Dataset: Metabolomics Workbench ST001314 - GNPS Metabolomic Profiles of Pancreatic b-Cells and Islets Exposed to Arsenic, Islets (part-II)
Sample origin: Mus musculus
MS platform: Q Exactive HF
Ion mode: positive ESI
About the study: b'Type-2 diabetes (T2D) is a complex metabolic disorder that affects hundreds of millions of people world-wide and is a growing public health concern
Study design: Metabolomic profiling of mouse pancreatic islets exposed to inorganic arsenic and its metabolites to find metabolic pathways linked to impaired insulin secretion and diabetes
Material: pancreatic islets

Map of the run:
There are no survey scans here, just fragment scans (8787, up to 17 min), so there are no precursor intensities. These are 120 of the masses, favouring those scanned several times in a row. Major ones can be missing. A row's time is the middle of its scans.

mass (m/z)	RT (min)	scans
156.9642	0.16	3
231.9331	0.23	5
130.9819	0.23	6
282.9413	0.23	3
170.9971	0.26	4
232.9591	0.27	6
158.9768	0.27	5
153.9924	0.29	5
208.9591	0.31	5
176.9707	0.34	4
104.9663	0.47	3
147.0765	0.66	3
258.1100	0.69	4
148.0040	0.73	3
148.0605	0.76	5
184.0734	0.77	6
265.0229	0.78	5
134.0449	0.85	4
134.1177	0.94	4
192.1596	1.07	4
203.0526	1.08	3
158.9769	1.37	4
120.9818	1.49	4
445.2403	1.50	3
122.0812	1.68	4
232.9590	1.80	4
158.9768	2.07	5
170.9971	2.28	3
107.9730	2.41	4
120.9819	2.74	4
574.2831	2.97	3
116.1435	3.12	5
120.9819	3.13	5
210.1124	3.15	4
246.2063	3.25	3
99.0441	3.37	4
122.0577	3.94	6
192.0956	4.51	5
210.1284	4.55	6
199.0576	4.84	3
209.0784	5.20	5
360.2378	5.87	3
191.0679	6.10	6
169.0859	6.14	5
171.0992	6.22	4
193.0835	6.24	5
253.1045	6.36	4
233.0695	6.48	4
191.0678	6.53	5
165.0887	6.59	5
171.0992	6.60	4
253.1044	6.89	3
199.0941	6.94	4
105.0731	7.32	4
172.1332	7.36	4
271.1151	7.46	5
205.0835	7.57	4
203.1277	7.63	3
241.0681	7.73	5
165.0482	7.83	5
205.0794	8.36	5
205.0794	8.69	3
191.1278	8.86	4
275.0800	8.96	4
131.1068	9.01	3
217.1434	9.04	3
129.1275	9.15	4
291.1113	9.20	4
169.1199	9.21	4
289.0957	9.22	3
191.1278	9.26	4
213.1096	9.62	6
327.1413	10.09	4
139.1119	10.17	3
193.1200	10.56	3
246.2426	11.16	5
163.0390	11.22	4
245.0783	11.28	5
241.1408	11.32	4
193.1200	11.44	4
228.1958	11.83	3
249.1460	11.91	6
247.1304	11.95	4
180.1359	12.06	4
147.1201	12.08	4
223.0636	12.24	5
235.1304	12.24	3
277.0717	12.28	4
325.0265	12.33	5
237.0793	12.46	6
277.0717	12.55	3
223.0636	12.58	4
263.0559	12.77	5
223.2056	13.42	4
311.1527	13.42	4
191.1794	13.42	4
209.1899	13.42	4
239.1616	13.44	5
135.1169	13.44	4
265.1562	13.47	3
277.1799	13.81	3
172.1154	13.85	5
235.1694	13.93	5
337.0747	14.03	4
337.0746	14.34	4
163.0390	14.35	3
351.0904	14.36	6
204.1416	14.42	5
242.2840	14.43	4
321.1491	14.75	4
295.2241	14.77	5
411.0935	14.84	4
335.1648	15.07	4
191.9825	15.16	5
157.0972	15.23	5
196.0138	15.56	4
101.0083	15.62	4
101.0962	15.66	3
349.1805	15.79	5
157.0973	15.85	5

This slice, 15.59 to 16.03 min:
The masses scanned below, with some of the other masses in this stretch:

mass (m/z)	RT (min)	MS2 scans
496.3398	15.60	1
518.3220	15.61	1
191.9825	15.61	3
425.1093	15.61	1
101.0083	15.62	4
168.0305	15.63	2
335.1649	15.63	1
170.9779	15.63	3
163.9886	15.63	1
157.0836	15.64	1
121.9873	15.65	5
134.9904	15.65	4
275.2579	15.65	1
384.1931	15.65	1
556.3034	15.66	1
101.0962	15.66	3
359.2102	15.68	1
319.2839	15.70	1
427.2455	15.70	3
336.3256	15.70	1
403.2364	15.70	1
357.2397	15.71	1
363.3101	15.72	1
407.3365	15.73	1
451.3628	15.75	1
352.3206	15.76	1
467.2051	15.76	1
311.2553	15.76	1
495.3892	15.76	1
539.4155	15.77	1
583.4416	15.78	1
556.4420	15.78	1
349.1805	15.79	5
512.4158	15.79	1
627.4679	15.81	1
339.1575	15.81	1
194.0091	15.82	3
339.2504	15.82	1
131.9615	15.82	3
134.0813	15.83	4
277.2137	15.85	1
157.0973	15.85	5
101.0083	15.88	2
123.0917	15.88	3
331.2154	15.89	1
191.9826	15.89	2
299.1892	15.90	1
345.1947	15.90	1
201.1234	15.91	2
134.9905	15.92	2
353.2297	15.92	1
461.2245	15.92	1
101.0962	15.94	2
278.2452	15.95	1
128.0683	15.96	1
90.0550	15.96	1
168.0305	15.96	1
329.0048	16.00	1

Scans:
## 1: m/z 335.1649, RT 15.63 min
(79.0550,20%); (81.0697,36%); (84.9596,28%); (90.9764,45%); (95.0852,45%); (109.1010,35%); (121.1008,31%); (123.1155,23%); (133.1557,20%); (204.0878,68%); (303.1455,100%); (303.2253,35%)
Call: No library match. No confident formula.

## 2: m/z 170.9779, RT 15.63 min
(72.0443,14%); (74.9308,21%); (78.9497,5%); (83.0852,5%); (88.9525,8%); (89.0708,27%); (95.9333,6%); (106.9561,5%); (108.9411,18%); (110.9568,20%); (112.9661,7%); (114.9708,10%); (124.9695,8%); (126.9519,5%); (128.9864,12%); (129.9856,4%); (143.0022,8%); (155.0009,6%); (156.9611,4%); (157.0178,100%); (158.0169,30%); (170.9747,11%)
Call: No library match. No confident formula. Losses from the precursor: C2H4O2 to 110.9568.

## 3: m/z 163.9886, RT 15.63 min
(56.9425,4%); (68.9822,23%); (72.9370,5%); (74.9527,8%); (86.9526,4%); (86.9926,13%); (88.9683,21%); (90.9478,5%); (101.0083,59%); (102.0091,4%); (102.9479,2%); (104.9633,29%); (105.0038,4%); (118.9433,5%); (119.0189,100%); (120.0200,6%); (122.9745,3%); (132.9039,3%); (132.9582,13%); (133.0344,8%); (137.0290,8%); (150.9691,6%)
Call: Reads as inorganic or metal-containing ion.

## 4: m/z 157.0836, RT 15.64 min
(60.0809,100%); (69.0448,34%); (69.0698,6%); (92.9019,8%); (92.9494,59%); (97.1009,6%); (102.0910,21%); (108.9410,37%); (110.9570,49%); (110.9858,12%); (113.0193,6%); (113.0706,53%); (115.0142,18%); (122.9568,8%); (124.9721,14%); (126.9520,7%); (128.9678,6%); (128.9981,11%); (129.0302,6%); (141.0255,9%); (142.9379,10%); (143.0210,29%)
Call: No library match. No confident formula.

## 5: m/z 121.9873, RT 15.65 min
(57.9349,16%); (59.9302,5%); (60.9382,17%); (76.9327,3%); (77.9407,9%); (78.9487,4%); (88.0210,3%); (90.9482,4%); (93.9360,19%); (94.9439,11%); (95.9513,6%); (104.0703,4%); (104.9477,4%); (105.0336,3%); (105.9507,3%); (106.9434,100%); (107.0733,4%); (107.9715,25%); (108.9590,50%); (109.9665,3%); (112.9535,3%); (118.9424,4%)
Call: Reads as inorganic or metal-containing ion.

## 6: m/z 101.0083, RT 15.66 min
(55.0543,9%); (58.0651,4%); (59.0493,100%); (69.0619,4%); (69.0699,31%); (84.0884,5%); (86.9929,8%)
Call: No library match. No confident formula.

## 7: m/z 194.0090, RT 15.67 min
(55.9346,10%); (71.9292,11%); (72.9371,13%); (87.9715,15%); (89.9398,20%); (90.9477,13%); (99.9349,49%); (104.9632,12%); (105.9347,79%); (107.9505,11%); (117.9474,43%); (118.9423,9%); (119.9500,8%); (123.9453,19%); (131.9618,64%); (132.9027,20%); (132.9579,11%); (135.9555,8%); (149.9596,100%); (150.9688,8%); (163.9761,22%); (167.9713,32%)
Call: Reads as inorganic or metal-containing ion.

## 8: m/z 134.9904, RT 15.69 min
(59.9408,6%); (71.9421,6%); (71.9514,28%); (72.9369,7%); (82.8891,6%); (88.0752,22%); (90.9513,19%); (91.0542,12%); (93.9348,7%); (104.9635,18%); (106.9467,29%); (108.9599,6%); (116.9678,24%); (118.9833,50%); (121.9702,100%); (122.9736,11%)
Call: Reads as inorganic or metal-containing ion.

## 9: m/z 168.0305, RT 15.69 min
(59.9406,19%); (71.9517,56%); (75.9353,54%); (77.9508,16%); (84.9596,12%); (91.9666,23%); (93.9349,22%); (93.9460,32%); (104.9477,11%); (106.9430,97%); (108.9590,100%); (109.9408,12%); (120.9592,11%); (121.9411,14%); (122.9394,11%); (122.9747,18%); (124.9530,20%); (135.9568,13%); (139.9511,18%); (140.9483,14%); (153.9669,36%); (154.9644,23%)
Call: Reads as inorganic or metal-containing ion.

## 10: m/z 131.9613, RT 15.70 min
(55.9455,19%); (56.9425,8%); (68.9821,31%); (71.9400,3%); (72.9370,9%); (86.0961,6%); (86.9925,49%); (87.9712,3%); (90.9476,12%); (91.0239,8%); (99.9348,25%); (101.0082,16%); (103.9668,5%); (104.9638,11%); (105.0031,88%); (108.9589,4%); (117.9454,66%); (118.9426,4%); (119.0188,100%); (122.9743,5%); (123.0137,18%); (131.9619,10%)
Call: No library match. No confident formula. Losses from the precursor: CH4O to 99.9348.

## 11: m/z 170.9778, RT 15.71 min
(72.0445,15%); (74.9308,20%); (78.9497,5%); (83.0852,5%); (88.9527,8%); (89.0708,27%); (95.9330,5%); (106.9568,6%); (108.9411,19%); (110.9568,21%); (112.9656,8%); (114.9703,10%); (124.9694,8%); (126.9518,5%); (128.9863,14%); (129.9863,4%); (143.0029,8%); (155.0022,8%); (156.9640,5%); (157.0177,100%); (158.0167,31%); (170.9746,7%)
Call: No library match. No confident formula. Losses from the precursor: C2H4O2 to 110.9568.

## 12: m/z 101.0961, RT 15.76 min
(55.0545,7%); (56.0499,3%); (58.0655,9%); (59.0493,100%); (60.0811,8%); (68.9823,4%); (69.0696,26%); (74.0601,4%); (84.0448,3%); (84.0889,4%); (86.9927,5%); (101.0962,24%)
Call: Tentatively Methyl isobutyl ketone, CC(=O)CC(C)C (C6H12O, [M+H]+). Likely class: Organooxygen compounds.
Peaks: 55.0545 C4H7+ (C2H6O lost) | 59.0493 C3H7O+ (C3H6 lost) | 69.0696 C5H9+ (CH4O lost) | 101.0962 precursor
Possible structures for C6H12O [M+H]+ (probability): Methyl isobutyl ketone, CC(=O)CC(C)C (70%) | not listed (30%)

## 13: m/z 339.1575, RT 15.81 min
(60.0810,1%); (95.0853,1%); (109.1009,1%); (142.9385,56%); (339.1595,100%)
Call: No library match. Tentative formulas, best first: C15H32O2PS2+, score 0.13.

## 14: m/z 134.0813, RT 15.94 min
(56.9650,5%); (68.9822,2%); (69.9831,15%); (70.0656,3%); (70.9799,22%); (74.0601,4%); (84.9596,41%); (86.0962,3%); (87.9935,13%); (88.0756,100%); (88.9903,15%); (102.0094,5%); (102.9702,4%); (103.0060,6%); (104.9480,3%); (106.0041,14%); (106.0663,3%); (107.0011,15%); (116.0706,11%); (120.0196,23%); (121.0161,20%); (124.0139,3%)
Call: C5H12NO3+; most likely C5H11NO3 as [M+H]+. No structure assigned. Some main peaks are unassigned, so the spectrum may be mixed.

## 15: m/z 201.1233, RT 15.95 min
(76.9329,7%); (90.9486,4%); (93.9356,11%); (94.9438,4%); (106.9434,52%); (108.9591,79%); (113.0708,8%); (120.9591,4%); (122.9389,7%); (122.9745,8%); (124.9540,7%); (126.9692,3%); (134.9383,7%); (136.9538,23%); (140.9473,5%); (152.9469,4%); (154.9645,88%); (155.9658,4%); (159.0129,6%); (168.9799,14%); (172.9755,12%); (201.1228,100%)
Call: Reads as inorganic or metal-containing ion.

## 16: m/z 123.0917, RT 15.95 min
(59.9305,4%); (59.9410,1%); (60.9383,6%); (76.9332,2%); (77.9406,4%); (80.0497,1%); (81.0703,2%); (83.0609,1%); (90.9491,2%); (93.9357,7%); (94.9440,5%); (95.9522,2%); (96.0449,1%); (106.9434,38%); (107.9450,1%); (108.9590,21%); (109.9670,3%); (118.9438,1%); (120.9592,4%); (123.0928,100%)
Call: Best ion formula, uncertain: C7H11N2+. The call may need more than this one scan.

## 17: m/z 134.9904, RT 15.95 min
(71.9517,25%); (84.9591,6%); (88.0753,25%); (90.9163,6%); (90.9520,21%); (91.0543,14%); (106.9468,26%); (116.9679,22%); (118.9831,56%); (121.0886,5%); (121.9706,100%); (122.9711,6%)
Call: Reads as inorganic or metal-containing ion.

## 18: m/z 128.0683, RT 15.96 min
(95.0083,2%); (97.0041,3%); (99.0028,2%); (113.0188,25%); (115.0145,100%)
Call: The ion is C4H11NNaO2+. This ion alone may not settle the call. Some main peaks are unassigned, so the spectrum may be mixed.

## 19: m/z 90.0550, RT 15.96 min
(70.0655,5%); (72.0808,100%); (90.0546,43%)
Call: The ion is C3H8NO2+.

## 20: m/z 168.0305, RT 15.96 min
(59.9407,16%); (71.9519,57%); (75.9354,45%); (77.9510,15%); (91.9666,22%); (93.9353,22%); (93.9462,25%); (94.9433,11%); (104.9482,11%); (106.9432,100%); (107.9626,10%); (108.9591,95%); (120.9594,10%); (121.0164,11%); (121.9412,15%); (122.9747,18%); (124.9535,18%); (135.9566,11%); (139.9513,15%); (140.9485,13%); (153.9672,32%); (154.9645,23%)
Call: Reads as inorganic or metal-containing ion.

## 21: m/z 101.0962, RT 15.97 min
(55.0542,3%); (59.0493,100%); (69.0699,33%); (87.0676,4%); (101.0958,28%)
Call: C6H13O+; most likely C6H12O as [M+H]+. No structure assigned. Likely class: Organooxygen compounds.
Peaks: 59.0493 C3H7O+ (C3H6 lost) | 69.0699 C5H9+ (CH4O lost) | 101.0958 precursor

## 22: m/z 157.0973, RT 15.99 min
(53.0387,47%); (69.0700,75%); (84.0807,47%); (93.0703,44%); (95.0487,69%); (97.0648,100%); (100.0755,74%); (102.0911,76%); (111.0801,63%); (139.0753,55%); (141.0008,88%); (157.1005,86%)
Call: Tentatively ectylurea, CC=C(CC)C(=O)NC(N)=O (C7H12N2O2, [M+H]+).
Peaks: 53.0387 C4H5+ (C3H8N2O2 lost) | 69.0700 C5H9+ (C2H4N2O2 lost) | 84.0807 C5H10N+ (C2H3NO2 lost) | 95.0487 C6H7O+ (CH6N2O lost) | 97.0648 C6H9O+ (CH4N2O lost) | 100.0755 C5H10NO+ (C2H3NO lost) | 102.0911 C5H12NO+ (C2HNO lost)
Possible structures for C7H12N2O2 [M+H]+ (probability): ectylurea, CC=C(CC)C(=O)NC(N)=O (59%) | pentyl 2-diazoacetate, CCCCCOC(=O)C=[N+]=[N-] (9%) | not listed (32%)

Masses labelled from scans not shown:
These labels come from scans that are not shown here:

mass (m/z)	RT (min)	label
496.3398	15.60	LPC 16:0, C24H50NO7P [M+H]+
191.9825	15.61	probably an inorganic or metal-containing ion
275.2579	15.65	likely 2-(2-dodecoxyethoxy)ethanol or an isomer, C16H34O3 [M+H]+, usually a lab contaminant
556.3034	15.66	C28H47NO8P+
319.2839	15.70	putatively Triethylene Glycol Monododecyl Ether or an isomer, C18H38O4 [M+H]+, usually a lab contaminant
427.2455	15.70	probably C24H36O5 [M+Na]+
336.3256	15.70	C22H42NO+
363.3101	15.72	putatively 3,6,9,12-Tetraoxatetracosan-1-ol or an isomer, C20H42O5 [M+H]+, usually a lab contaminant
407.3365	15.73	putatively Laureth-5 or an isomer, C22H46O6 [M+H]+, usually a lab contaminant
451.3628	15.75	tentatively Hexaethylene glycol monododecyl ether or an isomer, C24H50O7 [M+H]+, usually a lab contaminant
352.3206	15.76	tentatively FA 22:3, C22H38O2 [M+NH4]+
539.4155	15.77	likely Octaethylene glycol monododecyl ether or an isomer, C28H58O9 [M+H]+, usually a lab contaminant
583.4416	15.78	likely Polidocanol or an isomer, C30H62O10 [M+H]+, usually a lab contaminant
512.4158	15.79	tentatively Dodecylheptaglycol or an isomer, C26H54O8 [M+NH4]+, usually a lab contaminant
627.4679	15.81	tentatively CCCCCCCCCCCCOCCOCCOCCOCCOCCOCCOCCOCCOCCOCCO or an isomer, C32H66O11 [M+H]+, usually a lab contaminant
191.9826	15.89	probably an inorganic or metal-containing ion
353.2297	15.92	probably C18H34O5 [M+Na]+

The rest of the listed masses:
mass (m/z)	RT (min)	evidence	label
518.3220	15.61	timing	probably [M+Na]+ of the molecule that gives 496.3398 (LPC 16:0)
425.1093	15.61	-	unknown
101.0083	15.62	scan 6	unknown
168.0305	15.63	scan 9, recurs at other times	probably an inorganic or metal-containing ion (perhaps background, or a peak's tail)
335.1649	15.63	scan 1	unknown
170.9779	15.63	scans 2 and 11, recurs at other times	unknown (perhaps background, or a peak's tail)
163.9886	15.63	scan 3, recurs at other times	probably an inorganic or metal-containing ion (perhaps background, or a peak's tail)
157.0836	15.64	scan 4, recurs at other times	unknown (perhaps background, or a peak's tail)
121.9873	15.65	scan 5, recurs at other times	probably an inorganic or metal-containing ion (perhaps background, or a peak's tail)
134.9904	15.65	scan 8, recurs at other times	probably an inorganic or metal-containing ion (perhaps background, or a peak's tail)
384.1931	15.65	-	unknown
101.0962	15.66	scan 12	tentatively Methyl isobutyl ketone, C6H12O [M+H]+, usually a lab contaminant
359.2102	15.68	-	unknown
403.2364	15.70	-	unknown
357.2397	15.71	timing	probably [M+K]+ of the molecule that gives 319.2839 (putatively Triethylene Glycol Monododecyl Ether or an isomer), usually a lab contaminant
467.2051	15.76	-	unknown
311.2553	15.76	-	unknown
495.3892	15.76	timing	probably [M+H]+ of the molecule that gives 512.4158 (tentatively Dodecylheptaglycol or an isomer), usually a lab contaminant
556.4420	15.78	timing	probably [M+NH4]+ of the molecule that gives 539.4155 (likely Octaethylene glycol monododecyl ether or an isomer), usually a lab contaminant
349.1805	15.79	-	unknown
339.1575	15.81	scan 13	unknown
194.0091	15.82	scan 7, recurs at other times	probably an inorganic or metal-containing ion (perhaps background, or a peak's tail)
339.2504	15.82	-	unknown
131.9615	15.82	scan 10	unknown
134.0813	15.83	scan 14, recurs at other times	probably C5H11NO3 [M+H]+ (the spectrum may be mixed) (perhaps background, or a peak's tail)
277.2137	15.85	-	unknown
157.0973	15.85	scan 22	tentatively ectylurea, C7H12N2O2 [M+H]+
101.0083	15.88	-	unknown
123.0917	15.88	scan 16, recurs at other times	tentatively C7H11N2+ (perhaps background, or a peak's tail)
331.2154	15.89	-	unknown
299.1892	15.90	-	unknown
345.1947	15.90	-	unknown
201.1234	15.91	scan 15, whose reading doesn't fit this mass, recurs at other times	unknown (perhaps background, or a peak's tail)
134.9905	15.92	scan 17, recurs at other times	probably an inorganic or metal-containing ion (perhaps background, or a peak's tail)
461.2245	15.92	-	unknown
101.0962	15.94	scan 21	probably C6H12O [M+H]+
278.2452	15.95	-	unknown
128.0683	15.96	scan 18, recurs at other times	probably C4H11NNaO2+ (the spectrum may be mixed) (perhaps background, or a peak's tail)
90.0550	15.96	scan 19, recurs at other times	probably C3H8NO2+ (perhaps background, or a peak's tail)
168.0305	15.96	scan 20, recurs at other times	probably an inorganic or metal-containing ion (perhaps background, or a peak's tail)
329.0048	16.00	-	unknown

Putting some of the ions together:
- At 15.60 min, 2 masses probably come from one molecule, LPC 16:0 (C24H50NO7P): 496.3398 [M+H]+ and 518.3220 [M+Na]+.
- At 15.70 min, 2 masses probably come from one molecule, putatively Triethylene Glycol Monododecyl Ether or an isomer (C18H38O4), usually a lab contaminant: 319.2839 [M+H]+ and 357.2397 [M+K]+.
- At 15.77 min, 2 masses probably come from one molecule, likely Octaethylene glycol monododecyl ether or an isomer (C28H58O9), usually a lab contaminant: 539.4155 [M+H]+ and 556.4420 [M+NH4]+.
- At 15.79 min, 2 masses probably come from one molecule, tentatively Dodecylheptaglycol or an isomer (C26H54O8), usually a lab contaminant: 512.4158 [M+NH4]+ and 495.3892 [M+H]+.